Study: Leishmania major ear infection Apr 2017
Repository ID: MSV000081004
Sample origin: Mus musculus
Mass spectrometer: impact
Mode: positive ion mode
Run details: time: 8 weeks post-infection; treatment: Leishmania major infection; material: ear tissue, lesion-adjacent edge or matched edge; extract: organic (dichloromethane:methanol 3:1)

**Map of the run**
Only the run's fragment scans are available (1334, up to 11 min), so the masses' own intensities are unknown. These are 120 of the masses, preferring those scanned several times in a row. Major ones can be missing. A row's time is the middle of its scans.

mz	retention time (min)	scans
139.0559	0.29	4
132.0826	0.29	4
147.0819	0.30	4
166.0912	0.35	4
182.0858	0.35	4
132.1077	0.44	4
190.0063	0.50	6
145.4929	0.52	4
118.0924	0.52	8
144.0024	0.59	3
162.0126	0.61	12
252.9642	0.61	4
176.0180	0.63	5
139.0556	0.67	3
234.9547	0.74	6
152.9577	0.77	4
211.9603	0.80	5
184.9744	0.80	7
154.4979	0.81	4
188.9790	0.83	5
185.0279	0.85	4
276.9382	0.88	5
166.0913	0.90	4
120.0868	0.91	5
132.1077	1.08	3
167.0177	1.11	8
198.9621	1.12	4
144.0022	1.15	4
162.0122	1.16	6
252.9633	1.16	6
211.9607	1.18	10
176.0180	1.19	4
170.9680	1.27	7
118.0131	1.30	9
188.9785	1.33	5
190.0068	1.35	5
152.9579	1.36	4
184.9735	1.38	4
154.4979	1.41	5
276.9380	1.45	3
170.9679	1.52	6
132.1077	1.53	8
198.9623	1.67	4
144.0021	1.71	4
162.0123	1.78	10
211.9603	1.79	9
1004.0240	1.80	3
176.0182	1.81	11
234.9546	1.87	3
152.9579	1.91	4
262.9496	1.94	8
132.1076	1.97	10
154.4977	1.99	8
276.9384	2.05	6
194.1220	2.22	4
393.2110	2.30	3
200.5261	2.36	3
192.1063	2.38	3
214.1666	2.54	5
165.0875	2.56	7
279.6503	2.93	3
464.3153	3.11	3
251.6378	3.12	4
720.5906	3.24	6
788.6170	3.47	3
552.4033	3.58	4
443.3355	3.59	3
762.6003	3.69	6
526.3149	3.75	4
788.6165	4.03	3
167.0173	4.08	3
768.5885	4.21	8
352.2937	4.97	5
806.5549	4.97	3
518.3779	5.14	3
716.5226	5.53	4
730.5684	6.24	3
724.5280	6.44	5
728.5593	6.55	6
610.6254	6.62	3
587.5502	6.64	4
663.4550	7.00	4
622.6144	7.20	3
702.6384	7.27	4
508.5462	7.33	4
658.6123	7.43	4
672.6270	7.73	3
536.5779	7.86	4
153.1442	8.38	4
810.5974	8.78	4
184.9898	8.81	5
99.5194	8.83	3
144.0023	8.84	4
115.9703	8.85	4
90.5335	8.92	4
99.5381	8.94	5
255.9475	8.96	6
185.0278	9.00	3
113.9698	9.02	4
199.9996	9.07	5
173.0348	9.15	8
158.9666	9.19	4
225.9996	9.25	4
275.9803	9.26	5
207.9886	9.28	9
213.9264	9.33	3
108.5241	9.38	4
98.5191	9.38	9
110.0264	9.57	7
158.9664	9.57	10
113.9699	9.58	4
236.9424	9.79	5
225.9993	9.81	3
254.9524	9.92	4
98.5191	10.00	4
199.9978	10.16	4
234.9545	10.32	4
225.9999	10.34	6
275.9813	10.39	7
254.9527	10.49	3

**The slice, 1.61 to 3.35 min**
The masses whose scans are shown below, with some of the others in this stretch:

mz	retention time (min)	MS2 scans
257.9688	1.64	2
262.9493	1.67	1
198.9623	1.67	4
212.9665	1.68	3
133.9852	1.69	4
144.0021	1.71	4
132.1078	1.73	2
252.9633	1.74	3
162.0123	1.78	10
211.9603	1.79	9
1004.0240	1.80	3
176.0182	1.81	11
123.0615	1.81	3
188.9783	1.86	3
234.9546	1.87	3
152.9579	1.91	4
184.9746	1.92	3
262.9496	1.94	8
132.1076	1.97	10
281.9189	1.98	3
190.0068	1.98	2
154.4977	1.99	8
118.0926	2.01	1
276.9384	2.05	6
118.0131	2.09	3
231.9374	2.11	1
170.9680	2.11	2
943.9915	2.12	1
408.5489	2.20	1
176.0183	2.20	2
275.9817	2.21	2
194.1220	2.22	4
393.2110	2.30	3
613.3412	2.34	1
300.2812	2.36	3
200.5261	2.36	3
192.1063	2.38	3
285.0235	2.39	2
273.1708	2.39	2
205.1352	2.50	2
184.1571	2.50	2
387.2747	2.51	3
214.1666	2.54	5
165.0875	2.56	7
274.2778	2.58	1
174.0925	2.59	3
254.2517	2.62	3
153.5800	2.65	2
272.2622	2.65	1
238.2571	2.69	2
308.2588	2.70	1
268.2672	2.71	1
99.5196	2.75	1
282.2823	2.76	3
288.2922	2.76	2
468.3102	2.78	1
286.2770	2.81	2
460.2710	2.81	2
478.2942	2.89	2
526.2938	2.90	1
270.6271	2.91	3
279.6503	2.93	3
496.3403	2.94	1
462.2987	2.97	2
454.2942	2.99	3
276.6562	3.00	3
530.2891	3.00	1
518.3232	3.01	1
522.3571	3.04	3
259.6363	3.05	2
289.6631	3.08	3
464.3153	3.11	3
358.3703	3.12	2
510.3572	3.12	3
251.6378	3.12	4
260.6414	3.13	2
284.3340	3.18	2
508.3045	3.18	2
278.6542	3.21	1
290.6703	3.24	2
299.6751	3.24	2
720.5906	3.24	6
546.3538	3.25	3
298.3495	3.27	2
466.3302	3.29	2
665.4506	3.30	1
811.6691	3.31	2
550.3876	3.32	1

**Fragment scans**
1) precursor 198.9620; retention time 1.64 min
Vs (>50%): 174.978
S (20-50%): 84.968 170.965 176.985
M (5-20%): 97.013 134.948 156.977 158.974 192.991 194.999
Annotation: Likely inorganic or metal-containing ion. This scan alone may not settle the call.

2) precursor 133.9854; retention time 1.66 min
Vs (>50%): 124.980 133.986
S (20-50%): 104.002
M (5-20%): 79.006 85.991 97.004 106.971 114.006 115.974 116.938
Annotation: Likely inorganic or metal-containing ion. This scan alone may not settle the call.

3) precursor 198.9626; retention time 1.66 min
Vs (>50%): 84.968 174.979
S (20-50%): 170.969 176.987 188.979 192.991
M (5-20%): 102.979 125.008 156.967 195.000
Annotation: Likely inorganic or metal-containing ion. This scan alone may not settle the call.

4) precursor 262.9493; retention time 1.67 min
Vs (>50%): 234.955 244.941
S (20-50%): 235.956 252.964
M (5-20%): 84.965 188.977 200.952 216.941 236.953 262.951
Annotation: Best ion formula, uncertain: C9H5Cl2O5+. This scan alone may not settle the call.

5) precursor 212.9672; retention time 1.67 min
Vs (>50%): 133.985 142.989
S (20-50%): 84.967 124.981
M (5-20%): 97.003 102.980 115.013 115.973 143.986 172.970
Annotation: Likely inorganic or metal-containing ion.

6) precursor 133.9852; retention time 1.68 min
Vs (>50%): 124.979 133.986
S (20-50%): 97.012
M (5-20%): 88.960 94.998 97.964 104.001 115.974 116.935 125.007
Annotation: Likely inorganic or metal-containing ion. This scan alone may not settle the call.

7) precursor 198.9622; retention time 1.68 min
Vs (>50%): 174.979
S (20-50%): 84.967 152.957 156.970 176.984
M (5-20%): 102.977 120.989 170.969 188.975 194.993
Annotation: Likely inorganic or metal-containing ion. This scan alone may not settle the call.

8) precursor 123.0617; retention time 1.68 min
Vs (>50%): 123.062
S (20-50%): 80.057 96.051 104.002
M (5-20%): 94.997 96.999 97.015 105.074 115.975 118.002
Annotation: Mass differences fit HCN to 96.051, HNCO to 80.057. No formula scored well. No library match.

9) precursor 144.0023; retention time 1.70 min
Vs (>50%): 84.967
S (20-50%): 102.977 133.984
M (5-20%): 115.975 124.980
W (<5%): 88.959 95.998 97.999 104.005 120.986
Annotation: Likely inorganic or metal-containing ion.

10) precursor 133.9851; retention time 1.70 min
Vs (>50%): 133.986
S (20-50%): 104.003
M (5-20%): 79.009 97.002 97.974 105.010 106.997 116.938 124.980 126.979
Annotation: Likely inorganic or metal-containing ion. This scan alone may not settle the call.

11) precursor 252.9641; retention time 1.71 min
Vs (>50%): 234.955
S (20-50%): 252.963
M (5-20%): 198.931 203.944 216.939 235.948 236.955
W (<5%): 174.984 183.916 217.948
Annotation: Likely inorganic or metal-containing ion.

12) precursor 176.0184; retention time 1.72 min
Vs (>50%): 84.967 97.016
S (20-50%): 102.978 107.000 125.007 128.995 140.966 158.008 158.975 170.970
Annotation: Mass differences fit H2O to 158.008. No formula scored well. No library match.

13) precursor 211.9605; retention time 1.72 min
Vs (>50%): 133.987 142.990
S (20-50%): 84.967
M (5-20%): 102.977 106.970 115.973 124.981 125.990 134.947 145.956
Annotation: Likely inorganic or metal-containing ion.

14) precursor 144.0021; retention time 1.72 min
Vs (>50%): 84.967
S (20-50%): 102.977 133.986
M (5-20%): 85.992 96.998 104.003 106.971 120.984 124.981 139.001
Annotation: Likely inorganic or metal-containing ion.

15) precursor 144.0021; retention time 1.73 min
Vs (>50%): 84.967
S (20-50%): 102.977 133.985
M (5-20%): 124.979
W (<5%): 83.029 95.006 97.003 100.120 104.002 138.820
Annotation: Likely inorganic or metal-containing ion.

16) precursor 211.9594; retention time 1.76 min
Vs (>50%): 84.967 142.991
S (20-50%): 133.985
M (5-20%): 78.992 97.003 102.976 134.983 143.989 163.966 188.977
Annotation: Likely inorganic or metal-containing ion.

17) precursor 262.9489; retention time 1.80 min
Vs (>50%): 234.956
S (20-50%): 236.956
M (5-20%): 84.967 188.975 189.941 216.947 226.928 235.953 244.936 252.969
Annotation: Best ion formula, uncertain: C9H5Cl2O5+. This scan alone may not settle the call.

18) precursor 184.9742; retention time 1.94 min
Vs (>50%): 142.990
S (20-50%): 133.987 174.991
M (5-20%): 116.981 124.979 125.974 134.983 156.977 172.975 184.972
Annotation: Likely inorganic or metal-containing ion.

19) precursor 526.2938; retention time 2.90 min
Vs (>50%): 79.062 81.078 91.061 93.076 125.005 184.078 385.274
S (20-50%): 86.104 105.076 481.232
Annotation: Precursor ion composition C27H45NO7P+; no structure assigned.
Peaks:
- 184.078: C12H10NO+

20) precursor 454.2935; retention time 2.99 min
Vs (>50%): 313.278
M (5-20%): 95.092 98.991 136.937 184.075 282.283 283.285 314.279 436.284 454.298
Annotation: Composition C21H45NO7P+; not identified further. Class: Glycerophospholipids.
Peaks:
- 282.283: C18H36NO+ (C3H9O6P lost)
- 313.278: C19H37O3+ (C2H8NO4P lost)
- 436.284: C21H43NO6P+ (H2O lost)
- 454.298: C21H45NO7P+ precursor

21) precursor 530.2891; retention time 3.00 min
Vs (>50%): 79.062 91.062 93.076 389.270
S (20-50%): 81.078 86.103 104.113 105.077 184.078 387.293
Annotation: Mass differences fit C2H8NO4P to 389.270. No formula scored well. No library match.

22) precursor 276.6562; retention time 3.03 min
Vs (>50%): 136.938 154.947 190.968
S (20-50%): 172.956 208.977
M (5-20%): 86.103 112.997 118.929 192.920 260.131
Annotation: Likely inorganic or metal-containing ion.

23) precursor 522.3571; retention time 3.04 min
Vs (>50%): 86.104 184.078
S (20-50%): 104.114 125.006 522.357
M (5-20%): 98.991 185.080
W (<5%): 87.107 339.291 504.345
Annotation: Composition C26H53NO7P+; not identified further. Some main peaks are unassigned, so the spectrum may be mixed.

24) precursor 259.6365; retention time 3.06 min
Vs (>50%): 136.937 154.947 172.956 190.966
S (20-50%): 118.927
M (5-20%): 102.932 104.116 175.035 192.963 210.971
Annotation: Likely inorganic or metal-containing ion.

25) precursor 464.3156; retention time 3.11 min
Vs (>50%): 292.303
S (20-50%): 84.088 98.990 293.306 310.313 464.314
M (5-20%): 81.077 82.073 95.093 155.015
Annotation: Probably LPE O-18:2, C23H46NO6P, as [M+H]+.
Peaks:
- 292.303: C20H38N+ (C3H9O6P lost)
- 310.313: C20H40NO+ (C3H7O5P lost)
- 464.314: C23H47NO6P+ precursor

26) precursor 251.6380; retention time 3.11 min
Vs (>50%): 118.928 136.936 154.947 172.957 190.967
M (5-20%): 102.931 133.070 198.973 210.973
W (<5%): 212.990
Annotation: Likely inorganic or metal-containing ion.

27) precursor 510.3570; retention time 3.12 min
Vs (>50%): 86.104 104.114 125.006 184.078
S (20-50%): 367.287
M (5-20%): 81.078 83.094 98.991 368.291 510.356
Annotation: Likely formula C25H52NO7P ([M+H]+, ion C25H53NO7P+). Some main peaks are unassigned, so the spectrum may be mixed.

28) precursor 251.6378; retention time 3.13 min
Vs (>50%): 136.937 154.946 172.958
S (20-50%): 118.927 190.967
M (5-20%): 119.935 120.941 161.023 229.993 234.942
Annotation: Likely inorganic or metal-containing ion.

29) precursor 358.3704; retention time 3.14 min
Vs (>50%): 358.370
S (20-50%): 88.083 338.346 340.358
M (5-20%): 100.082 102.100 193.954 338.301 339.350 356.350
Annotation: Best ion formula, uncertain: C22H48NO2+. This scan alone may not settle the call.

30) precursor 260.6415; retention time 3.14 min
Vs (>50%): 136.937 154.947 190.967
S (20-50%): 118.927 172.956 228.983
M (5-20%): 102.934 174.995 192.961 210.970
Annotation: Likely inorganic or metal-containing ion. This scan alone may not settle the call.

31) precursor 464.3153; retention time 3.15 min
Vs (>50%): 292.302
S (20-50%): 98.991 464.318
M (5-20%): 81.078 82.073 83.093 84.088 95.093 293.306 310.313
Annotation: Probably LPE O-18:2, C23H46NO6P, as [M+H]+.
Peaks:
- 292.302: C20H38N+ (C3H9O6P lost)
- 310.313: C20H40NO+ (C3H7O5P lost)
- 464.318: C23H47NO6P+ precursor

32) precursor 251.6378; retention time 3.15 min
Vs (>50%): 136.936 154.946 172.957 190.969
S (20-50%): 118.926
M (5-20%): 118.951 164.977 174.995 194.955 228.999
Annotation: Likely inorganic or metal-containing ion.

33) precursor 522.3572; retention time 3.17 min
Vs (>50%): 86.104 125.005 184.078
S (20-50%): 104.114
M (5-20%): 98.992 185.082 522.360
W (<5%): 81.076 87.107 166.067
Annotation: Best ion formula, uncertain: C26H53NO7P+. Some main peaks are unassigned, so the spectrum may be mixed.

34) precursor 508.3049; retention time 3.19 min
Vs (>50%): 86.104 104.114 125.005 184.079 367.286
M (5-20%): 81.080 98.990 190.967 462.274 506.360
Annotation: Composition C24H47NO8P+; not identified further. Some main peaks are unassigned, so the spectrum may be mixed.

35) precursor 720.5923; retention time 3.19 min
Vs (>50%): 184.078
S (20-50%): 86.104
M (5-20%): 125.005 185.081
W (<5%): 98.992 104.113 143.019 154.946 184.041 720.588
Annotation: Probably PC O-32:0, C40H82NO7P, as [M+H]+.
Peaks:
- 184.078: C12H10NO+
- 720.588: C40H83NO7P+ precursor

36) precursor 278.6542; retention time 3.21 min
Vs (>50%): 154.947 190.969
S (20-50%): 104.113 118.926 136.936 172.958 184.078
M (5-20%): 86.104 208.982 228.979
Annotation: Likely inorganic or metal-containing ion.

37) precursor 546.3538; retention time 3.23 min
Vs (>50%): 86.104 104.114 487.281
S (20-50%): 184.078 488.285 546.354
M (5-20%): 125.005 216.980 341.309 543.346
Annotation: Best ion formula, uncertain: C26H54NNaO7P+. Some main peaks are unassigned, so the spectrum may be mixed.

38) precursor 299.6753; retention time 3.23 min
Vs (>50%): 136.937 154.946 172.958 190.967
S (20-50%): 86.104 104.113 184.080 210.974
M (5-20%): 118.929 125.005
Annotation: Likely inorganic or metal-containing ion.

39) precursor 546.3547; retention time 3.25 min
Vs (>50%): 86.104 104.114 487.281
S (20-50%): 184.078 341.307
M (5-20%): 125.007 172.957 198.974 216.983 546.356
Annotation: Best ion formula, uncertain: C26H54NNaO7P+.

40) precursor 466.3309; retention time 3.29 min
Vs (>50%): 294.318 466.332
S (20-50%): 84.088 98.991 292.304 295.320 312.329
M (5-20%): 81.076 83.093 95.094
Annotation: Tentatively the lipid LPE O-18:1 (C23H48NO6P, [M+H]+).
Peaks:
- 292.304: C20H38N+
- 294.318: C20H40N+ (C3H9O6P lost)
- 312.329: C20H42NO+ (C3H7O5P lost)
- 466.332: C23H49NO6P+ precursor

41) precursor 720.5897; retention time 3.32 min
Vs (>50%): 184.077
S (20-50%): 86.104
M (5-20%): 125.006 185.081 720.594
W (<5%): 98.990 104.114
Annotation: Probably PC O-32:0, C40H82NO7P, as [M+H]+.
Peaks:
- 184.077: C12H10NO+
- 720.594: C40H83NO7P+ precursor

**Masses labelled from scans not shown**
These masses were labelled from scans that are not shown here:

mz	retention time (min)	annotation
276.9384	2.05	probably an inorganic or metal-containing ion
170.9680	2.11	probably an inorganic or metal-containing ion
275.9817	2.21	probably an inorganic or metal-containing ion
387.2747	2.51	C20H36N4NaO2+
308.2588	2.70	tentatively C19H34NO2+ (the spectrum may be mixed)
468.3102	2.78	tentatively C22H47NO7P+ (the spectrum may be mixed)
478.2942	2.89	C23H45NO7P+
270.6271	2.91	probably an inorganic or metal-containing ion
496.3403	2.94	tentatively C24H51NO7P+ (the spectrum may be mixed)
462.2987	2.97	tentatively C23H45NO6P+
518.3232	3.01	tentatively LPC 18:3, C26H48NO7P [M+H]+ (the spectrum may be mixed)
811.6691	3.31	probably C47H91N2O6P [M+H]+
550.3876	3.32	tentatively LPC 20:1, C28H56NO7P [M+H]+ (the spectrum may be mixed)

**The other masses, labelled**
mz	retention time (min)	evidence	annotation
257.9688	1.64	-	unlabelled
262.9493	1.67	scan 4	tentatively C9H5Cl2O5+
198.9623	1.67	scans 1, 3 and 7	probably an inorganic or metal-containing ion
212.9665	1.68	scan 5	probably an inorganic or metal-containing ion
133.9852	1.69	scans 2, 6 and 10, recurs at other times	probably an inorganic or metal-containing ion (perhaps background, or a peak's tail)
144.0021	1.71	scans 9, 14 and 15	probably an inorganic or metal-containing ion
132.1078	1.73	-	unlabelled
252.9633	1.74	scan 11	probably an inorganic or metal-containing ion
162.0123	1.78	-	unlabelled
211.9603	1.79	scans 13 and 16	probably an inorganic or metal-containing ion
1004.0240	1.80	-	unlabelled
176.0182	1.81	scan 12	unlabelled
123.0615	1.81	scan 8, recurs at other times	unlabelled (perhaps background, or a peak's tail)
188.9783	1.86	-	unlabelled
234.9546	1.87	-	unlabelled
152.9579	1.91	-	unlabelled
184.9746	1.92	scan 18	probably an inorganic or metal-containing ion
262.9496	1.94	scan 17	tentatively C9H5Cl2O5+
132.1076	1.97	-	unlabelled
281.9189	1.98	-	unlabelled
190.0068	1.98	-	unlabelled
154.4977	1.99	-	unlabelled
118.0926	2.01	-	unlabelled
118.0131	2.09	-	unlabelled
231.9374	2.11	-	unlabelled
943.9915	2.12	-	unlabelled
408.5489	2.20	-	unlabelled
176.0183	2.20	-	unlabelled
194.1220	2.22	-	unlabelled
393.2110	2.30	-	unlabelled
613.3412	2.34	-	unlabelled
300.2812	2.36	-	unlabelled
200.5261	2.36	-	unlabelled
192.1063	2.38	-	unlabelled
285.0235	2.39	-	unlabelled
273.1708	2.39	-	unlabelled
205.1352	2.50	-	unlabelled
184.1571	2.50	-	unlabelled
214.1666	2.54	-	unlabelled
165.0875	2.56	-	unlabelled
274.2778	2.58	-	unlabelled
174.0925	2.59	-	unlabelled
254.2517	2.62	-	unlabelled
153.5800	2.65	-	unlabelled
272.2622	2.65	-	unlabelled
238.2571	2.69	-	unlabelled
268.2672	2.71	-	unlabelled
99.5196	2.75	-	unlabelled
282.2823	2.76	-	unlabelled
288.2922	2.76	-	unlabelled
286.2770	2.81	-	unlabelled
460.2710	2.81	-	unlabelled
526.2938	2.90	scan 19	C27H45NO7P+
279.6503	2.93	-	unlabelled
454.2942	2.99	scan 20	C21H45NO7P+
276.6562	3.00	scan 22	probably an inorganic or metal-containing ion
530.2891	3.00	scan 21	unlabelled
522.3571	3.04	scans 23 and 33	probably C26H53NO7P+ (the spectrum may be mixed)
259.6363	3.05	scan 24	probably an inorganic or metal-containing ion
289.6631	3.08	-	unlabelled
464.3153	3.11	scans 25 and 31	likely LPE O-18:2, C23H46NO6P [M+H]+
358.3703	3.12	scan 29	tentatively C22H48NO2+
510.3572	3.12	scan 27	probably C25H52NO7P [M+H]+ (the spectrum may be mixed)
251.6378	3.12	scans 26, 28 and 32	probably an inorganic or metal-containing ion
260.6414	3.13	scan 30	probably an inorganic or metal-containing ion
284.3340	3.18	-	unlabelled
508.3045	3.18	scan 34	probably C24H47NO8P+ (the spectrum may be mixed)
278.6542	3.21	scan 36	probably an inorganic or metal-containing ion
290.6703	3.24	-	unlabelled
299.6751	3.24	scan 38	probably an inorganic or metal-containing ion
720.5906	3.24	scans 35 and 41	likely PC O-32:0, C40H82NO7P [M+H]+
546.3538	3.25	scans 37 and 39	tentatively C26H54NNaO7P+ (the spectrum may be mixed)
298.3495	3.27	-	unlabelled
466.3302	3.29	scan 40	tentatively LPE O-18:1, C23H48NO6P [M+H]+
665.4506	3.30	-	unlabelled